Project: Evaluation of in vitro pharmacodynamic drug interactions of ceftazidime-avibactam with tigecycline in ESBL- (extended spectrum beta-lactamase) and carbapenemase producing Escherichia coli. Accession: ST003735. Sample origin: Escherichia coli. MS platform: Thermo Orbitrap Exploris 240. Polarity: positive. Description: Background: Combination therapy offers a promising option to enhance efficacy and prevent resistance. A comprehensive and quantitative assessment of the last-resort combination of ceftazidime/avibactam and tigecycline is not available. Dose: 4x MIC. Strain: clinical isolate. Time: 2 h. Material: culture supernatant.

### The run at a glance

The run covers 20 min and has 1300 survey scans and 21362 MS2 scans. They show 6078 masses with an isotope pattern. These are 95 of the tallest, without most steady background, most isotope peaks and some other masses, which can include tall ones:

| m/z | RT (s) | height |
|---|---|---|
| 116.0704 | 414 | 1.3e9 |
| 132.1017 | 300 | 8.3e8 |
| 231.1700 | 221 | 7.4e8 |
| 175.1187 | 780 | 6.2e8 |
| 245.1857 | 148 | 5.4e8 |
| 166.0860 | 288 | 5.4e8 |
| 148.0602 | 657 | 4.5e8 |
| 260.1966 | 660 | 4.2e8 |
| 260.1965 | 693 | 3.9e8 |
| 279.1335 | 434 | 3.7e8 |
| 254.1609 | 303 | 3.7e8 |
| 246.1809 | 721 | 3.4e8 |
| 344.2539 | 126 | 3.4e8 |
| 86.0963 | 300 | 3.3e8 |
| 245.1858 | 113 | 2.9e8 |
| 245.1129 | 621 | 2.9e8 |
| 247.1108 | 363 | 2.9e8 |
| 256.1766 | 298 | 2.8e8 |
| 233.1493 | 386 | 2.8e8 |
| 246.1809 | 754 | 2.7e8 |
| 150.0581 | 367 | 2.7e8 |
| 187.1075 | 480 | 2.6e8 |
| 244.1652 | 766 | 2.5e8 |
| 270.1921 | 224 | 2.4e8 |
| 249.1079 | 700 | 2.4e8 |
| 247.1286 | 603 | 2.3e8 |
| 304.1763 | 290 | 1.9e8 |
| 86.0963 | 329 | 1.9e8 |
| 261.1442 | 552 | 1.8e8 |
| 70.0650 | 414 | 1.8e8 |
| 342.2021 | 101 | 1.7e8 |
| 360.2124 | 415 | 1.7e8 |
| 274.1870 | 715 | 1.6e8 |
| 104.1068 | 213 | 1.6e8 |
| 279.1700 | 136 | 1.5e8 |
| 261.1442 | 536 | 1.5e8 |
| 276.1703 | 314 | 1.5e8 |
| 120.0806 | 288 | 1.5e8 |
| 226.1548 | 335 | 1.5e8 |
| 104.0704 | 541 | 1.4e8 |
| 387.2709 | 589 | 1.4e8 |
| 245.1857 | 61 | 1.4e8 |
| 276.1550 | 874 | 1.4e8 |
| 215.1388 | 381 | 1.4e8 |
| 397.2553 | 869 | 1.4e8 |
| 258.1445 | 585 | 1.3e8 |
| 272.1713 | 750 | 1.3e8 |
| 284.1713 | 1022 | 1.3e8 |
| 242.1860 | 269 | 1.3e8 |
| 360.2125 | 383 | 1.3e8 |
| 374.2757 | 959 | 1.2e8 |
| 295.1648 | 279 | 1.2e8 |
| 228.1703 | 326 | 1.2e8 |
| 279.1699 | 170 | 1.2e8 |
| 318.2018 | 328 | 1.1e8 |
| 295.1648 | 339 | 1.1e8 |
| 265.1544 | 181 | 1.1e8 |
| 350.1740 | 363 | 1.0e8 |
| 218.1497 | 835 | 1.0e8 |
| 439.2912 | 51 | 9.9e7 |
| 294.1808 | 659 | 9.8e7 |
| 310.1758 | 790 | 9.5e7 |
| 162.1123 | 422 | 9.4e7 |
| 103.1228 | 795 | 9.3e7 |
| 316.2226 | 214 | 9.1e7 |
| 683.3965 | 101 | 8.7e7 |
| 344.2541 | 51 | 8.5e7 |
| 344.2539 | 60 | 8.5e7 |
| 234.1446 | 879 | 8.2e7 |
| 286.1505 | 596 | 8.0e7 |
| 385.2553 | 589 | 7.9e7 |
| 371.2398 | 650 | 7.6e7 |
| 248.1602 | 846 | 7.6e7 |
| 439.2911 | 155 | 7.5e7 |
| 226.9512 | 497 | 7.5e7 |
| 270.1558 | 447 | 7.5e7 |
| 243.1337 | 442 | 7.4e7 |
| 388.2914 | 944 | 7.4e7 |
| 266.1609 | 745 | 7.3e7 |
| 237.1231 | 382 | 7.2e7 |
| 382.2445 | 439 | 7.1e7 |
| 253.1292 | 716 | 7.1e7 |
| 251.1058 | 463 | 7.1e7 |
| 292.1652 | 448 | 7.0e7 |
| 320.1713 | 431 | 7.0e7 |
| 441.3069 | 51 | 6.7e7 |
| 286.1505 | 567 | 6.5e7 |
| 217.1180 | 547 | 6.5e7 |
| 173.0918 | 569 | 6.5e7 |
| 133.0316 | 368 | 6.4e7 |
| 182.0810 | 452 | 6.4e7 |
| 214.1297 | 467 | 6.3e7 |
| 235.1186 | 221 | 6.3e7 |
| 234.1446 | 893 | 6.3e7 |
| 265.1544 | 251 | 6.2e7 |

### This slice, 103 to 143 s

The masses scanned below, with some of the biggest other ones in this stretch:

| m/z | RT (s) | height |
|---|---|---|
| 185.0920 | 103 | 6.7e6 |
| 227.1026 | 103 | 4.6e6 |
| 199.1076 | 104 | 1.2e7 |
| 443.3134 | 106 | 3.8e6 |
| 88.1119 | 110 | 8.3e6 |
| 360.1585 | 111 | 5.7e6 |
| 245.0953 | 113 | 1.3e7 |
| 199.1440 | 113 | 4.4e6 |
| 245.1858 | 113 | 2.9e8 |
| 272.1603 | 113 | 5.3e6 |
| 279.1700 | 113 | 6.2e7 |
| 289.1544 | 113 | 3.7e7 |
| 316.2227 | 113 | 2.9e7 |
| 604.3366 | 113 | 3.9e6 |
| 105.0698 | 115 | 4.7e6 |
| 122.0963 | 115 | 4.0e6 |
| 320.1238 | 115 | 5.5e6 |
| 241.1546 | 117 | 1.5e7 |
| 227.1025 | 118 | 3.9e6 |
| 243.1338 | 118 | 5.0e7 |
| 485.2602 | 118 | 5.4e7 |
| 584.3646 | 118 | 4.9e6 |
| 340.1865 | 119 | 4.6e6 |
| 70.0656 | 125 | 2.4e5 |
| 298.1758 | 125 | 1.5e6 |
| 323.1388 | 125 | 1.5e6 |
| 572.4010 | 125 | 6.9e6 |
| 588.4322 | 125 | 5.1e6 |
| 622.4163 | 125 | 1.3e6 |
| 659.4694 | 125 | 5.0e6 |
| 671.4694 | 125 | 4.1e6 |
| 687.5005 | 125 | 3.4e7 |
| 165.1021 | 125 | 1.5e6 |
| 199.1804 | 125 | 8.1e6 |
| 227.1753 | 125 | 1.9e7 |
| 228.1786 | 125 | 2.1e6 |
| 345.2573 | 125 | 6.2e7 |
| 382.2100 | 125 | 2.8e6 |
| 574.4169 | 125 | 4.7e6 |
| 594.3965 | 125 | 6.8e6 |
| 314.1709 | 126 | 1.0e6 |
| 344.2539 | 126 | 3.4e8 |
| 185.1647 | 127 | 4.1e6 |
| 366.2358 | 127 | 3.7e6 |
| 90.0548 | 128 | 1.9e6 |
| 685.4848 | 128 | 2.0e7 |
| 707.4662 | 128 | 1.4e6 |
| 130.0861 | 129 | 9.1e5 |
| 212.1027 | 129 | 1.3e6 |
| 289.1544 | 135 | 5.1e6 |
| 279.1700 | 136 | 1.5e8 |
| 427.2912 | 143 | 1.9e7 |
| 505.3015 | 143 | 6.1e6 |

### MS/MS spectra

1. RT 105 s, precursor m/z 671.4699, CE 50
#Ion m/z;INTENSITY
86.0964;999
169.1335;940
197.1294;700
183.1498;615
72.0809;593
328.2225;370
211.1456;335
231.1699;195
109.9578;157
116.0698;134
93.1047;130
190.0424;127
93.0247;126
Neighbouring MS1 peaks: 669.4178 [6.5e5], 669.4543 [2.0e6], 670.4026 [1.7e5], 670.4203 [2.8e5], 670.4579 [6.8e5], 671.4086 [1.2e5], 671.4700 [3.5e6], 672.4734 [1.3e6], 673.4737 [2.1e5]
Small ions: 169.1335 C9H17N2O+, 86.0964 C5H12N+, 72.0809 C4H10N+. Commonly read as 86.0964 (leucine or isoleucine immonium), though other structures fit.

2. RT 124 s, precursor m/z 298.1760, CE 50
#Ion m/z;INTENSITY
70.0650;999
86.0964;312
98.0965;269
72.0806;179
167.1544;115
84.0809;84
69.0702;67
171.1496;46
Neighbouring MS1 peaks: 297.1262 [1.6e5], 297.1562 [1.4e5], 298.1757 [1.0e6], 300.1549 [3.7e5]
C14H24N3O4+; most likely C14H23N3O4 as [M+H]+. No structure assigned. Confidence 0.78.
Peak assignments: 171.1496 C9H19N2O+; 167.1544 C10H19N2+; 98.0965 C6H12N+; 86.0964 C5H12N+; 84.0809 C5H10N+; 72.0806 C4H10N+; 70.0650 C4H8N+; 69.0702 C5H9+

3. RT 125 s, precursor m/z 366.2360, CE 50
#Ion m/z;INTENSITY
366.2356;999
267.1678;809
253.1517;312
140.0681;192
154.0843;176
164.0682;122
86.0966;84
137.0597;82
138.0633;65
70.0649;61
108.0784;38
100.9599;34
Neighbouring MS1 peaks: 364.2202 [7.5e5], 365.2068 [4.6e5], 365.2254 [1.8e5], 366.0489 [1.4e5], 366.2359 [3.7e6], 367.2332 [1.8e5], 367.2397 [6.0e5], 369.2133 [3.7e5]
C17H33N3NaO4+; most likely C17H33N3O4 as [M+Na]+. No structure assigned. Confidence 0.99.
Peak assignments: 366.2356 C17H33N3NaO4+ precursor; 267.1678 C12H24N2NaO3+; 253.1517 C11H22N2NaO3+; 164.0682 C7H11NNaO2+; 154.0843 C6H13NNaO2+; 140.0681 C5H11NNaO2+; 138.0633 C4H9N3NaO+; 137.0597 C8H9O2+; 108.0784 C5H11NNa+; 86.0966 C5H12N+; 70.0649 C4H8N+

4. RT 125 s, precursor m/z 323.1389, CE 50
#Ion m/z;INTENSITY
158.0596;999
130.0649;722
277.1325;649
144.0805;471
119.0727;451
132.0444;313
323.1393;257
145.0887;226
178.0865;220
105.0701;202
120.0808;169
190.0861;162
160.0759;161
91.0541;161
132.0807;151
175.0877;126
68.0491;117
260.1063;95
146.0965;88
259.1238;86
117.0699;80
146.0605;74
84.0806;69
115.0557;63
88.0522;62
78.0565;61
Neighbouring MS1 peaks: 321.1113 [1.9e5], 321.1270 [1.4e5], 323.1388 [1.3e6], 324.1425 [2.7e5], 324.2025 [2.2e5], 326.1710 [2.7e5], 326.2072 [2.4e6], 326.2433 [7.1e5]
C19H19N2O3+; most likely C19H18N2O3 as [M+H]+. No structure assigned. Confidence 0.80.
Peak assignments: 323.1393 C19H19N2O3+ precursor; 277.1325 C18H17N2O+; 260.1063 C18H14NO+; 190.0861 C11H12NO2+; 178.0865 C10H12NO2+; 160.0759 C10H10NO+; 158.0596 C10H8NO+; 146.0965 C10H12N+; 146.0605 C9H8NO+; 145.0887 C10H11N+•; 144.0805 C10H10N+; 132.0807 C9H10N+; 132.0444 C8H6NO+; 130.0649 C9H8N+; 120.0808 C8H10N+; 119.0727 C8H9N+•; 117.0699 C9H9+; 105.0701 C8H9+; 91.0541 C7H7+; 84.0806 C5H10N+; 68.0491 C4H6N+

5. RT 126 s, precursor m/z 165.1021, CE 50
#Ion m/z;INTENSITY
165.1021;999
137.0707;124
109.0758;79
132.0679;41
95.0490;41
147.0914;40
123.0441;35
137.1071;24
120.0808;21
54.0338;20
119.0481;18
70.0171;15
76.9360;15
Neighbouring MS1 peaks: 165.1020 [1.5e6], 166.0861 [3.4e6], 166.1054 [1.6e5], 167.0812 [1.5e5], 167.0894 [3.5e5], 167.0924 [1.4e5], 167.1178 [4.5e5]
C9H13N2O+; most likely C9H12N2O as [M+H]+. No structure assigned. Confidence 0.83.
Peak assignments: 165.1021 C9H13N2O+ precursor; 147.0914 C9H11N2+; 137.1071 C8H13N2+; 137.0707 C7H9N2O+; 132.0679 C8H8N2+•; 120.0808 C8H10N+; 119.0481 C8H7O+; 109.0758 C6H9N2+; 95.0490 C6H7O+; 54.0338 C3H4N+

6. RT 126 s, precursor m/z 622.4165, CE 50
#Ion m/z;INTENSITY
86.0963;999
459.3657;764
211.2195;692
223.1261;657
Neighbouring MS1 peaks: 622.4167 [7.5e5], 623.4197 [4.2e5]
Tentative composition C32H56N5O7+. This scan alone may not settle the call. Confidence 0.70.
Peak assignments: 86.0963 C5H12N+

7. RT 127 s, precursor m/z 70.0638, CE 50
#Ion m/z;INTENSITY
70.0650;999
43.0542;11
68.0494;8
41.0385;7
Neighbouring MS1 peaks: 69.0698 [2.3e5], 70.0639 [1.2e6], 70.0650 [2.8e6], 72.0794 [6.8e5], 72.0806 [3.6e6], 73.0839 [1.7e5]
Elutes with scan 2, which has this ion among its fragments, so it may be a piece broken off in the ion source. Without that clue: Tentative composition C4H8N+. Confidence 0.88.
Peak assignments: 70.0650 C4H8N+ precursor; 43.0542 C3H7+; 41.0385 C3H5+

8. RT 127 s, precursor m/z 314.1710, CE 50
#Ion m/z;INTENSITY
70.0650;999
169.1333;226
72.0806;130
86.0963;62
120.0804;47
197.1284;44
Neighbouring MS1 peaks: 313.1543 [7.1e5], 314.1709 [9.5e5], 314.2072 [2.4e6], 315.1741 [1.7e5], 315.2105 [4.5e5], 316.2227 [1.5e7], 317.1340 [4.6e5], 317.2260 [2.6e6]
Tentative composition C14H24N3O5+. Confidence 0.68. The spectrum may be mixed.
Peak assignments: 197.1284 C10H17N2O2+; 169.1333 C9H17N2O+; 120.0804 C8H10N+; 86.0963 C5H12N+; 72.0806 C4H10N+; 70.0650 C4H8N+

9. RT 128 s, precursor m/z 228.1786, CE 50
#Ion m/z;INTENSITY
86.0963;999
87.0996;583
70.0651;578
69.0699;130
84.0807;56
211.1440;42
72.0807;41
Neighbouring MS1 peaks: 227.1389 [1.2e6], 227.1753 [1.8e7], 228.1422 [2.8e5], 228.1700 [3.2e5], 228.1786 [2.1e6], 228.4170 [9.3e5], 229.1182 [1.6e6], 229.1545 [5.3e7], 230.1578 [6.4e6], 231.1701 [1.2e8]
The ion is C12H23N2O2+. Confidence 0.97. Likely class: Carboxylic acids and derivatives. The selected precursor is its M+1 isotope peak.

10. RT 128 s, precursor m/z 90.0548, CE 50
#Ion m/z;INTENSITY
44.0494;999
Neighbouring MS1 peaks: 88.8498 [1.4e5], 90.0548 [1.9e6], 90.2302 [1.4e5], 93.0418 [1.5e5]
[M+H]+ of C3H7NO2; best candidate, uncertain: Alanine, CC(N)C(=O)O. Confidence 0.51.
Peak assignments: 44.0494 C2H6N+
Chance of each structure for C3H7NO2 [M+H]+: Alanine, CC(N)C(=O)O (0.51); Sarcosine, CNCC(=O)O (0.13); not listed (0.36)

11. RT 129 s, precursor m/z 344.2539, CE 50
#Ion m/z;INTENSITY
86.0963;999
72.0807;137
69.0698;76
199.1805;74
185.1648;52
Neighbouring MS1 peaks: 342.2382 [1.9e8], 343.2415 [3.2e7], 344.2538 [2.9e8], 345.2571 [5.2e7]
Comes out with scan 3, and the two masses fit one molecule, C17H33N3O4, as [M+Na]+ there and [M+H]+ here. The ion is then C17H34N3O4+.
Peak assignments: 199.1805 C11H23N2O+; 185.1648 C10H21N2O+; 86.0963 C5H12N+; 72.0807 C4H10N+; 69.0698 C5H9+
Chance of each structure for C17H33N3O4 [M+H]+: Ile-Ile-Val, CCC(C)C(N)C(=O)NC(C(=O)NC(C(=O)O)C(C)C)C(C)CC (0.08); Leu-Ile-Val, CCC(C)C(NC(=O)C(N)CC(C)C)C(=O)NC(C(=O)O)C(C)C (0.07); Ile-Leu-Val, CCC(C)C(N)C(=O)NC(CC(C)C)C(=O)NC(C(=O)O)C(C)C (0.06); Leu-Leu-Val, CC(C)CC(N)C(=O)NC(CC(C)C)C(=O)NC(C(=O)O)C(C)C (0.04); not listed (0.75)

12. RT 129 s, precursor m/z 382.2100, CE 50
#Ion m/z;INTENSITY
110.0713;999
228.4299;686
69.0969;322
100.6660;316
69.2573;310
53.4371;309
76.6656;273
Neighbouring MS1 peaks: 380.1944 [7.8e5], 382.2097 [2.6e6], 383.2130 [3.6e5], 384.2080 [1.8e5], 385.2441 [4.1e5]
Comes out with scan 3, and together they fit one molecule, C17H33N3O4, as [M+Na]+ there and [M+K]+ here. So this ion is probably C17H33KN3O4+.

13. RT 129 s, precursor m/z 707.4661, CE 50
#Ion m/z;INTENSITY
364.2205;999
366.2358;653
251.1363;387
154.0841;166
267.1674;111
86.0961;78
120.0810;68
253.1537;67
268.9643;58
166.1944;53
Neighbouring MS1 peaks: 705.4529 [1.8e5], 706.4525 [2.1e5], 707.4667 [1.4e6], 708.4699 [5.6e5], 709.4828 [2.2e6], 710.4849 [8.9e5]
Small ions: 120.0810 C8H10N+, 86.0961 C5H12N+. Ranked ion formulas (unconfirmed): C33H68N2NaO12+ 0.14.

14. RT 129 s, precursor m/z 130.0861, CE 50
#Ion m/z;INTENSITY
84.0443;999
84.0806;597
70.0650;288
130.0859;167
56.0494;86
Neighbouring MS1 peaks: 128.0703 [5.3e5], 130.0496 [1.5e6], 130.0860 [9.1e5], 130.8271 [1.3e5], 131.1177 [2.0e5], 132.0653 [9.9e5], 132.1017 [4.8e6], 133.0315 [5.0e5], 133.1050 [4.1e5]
[M+H]+ of C6H11NO2; best candidate, uncertain: Pipecolic acid, O=C(O)C1CCCCN1. Confidence 0.69. The spectrum may be mixed.
Peak assignments: 130.0859 C6H12NO2+ precursor; 84.0806 C5H10N+; 84.0443 C4H6NO+; 70.0650 C4H8N+; 56.0494 C3H6N+
Chance of each structure for C6H11NO2 [M+H]+: Pipecolic acid, O=C(O)C1CCCCN1 (0.69); not listed (0.31)

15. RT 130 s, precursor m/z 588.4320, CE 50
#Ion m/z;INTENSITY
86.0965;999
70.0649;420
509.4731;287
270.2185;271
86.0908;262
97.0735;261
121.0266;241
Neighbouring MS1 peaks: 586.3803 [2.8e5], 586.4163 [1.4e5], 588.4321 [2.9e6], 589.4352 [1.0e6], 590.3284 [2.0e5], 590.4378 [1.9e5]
Small ions: 86.0965 C5H12N+, 70.0649 C4H8N+. Commonly read as 86.0965 (leucine or isoleucine immonium), 70.0649 (proline immonium), though other structures fit.

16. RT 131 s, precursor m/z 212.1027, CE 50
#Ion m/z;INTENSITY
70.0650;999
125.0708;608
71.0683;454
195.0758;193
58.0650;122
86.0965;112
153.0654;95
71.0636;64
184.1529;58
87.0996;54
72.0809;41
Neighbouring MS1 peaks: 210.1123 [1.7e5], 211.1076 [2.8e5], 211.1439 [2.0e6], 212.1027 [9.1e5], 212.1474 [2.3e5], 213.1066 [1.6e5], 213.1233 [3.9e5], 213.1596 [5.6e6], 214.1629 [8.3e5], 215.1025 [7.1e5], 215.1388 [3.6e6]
The ion is C9H14N3O3+. Confidence 1.00. Likely class: Carboxylic acids and derivatives.
Peak assignments: 195.0758 C9H11N2O3+; 153.0654 C7H9N2O2+; 125.0708 C6H9N2O+; 86.0965 C5H12N+; 72.0809 C4H10N+; 70.0650 C4H8N+; 58.0650 C3H8N+
Chance of each structure for C9H13N3O3 [M+H]+: NC(=O)CC1NC(=O)C2CCCN2C1=O (in silico) (0.13); not listed (0.87)

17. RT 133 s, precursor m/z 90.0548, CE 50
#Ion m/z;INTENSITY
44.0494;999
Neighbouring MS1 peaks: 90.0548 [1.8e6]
C3H8NO2+; most likely C3H7NO2 as [M+H]+. No structure assigned. This scan alone may not settle the call. Confidence 0.92.
Peak assignments: 44.0494 C2H6N+
Chance of each structure for C3H7NO2 [M+H]+: Alanine, CC(N)C(=O)O (0.46); Sarcosine, CNCC(=O)O (0.12); not listed (0.42)

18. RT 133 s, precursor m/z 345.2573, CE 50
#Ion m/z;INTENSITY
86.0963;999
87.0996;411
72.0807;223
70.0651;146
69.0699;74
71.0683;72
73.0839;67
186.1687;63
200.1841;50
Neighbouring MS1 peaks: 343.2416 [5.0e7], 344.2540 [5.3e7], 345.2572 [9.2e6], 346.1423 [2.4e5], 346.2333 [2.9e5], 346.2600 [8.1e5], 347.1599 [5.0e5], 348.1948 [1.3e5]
Tentatively Leu-Ile-Val, CCC(C)C(NC(=O)C(N)CC(C)C)C(=O)NC(C(=O)O)C(C)C or a related isomer (C17H33N3O4, [M+H]+). The selected precursor is its M+1 isotope peak. Confidence 0.51.

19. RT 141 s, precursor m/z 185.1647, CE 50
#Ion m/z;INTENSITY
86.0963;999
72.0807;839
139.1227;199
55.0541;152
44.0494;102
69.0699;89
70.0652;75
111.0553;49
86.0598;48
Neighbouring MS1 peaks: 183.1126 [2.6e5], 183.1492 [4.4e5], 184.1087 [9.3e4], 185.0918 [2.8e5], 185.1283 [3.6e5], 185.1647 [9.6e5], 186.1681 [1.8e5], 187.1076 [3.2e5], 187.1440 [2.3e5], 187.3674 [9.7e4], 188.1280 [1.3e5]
The ion is C10H21N2O+. Confidence 1.00.
Peak assignments: 139.1227 C8H15N2+; 86.0963 C5H12N+; 86.0598 C4H8NO+; 72.0807 C4H10N+; 70.0652 C4H8N+; 69.0699 C5H9+; 55.0541 C4H7+; 44.0494 C2H6N+

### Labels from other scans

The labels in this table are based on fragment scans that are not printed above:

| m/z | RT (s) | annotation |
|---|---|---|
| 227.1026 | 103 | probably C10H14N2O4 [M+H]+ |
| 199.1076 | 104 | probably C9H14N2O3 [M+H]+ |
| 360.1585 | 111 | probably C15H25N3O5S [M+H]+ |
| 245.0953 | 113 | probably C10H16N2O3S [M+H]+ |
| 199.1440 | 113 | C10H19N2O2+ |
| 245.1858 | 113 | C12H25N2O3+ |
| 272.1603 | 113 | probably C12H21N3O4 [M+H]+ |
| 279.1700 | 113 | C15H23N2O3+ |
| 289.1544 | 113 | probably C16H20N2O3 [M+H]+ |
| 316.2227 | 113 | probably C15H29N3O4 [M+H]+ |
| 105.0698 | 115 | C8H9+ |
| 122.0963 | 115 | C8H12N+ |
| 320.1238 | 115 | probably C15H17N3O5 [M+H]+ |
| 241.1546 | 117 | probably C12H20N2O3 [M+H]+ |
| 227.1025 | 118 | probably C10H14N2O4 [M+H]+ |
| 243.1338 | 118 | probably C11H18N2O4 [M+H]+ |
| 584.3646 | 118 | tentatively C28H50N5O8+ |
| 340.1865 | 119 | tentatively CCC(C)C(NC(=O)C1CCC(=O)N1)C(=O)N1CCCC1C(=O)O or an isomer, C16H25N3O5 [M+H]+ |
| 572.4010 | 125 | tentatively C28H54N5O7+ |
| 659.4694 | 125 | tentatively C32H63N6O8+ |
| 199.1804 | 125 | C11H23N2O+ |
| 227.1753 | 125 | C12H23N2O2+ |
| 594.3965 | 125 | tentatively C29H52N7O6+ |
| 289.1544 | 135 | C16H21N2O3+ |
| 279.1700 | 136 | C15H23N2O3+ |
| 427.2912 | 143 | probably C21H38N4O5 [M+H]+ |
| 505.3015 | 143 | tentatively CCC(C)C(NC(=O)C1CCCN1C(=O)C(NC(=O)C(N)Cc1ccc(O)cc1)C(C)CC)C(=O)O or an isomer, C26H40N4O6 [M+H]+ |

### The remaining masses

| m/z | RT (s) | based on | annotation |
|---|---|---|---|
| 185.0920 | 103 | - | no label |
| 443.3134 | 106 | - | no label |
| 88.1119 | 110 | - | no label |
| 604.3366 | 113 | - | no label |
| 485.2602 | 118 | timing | probably [2M+H]+ of the molecule that gives 243.1338 (C11H18N2O4) |
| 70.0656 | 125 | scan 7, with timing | C4H8N+, probably an in-source fragment of the molecule that gives 298.1758 (C14H23N3O4) |
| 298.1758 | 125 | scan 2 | probably C14H23N3O4 [M+H]+ |
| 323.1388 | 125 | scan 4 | probably C19H18N2O3 [M+H]+ |
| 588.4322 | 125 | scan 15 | no label |
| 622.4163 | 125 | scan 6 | tentatively C32H56N5O7+ |
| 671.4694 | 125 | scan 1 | no label |
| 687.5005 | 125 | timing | probably [2M+H]+ of the molecule that gives 344.2539 (C17H33N3O4) |
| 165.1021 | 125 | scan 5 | probably C9H12N2O [M+H]+ |
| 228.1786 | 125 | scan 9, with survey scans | probably an isotope peak of 227.1753 |
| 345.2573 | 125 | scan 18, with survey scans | probably an isotope peak of 344.2539 |
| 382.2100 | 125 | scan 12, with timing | probably [M+K]+ of the molecule that gives 344.2539 (C17H33N3O4) |
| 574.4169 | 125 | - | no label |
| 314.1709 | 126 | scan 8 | tentatively C14H24N3O5+ (the spectrum may be mixed) |
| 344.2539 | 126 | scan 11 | probably C17H33N3O4 [M+H]+ |
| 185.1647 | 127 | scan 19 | C10H21N2O+ |
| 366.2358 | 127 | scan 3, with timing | probably [M+Na]+ of the molecule that gives 344.2539 (C17H33N3O4) |
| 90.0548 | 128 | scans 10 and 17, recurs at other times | tentatively Alanine, C3H7NO2 [M+H]+ (perhaps background, or a peak's tail) |
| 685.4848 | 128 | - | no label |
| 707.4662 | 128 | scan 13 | no label |
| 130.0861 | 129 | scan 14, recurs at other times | tentatively Pipecolic acid, C6H11NO2 [M+H]+ (the spectrum may be mixed) (perhaps background, or a peak's tail) |
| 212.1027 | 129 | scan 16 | C9H14N3O3+ |

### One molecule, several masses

- At 118 s, 2 masses probably come from one molecule, C11H18N2O4: 243.1338 [M+H]+ and 485.2602 [2M+H]+.
- At 125 s, 2 masses probably come from one molecule, C14H23N3O4: 298.1758 [M+H]+ and 70.0656 fragment.
- At 126 s, 4 masses probably come from one molecule, C17H33N3O4: 344.2539 [M+H]+, 366.2358 [M+Na]+, 382.2100 [M+K]+ and 687.5005 [2M+H]+.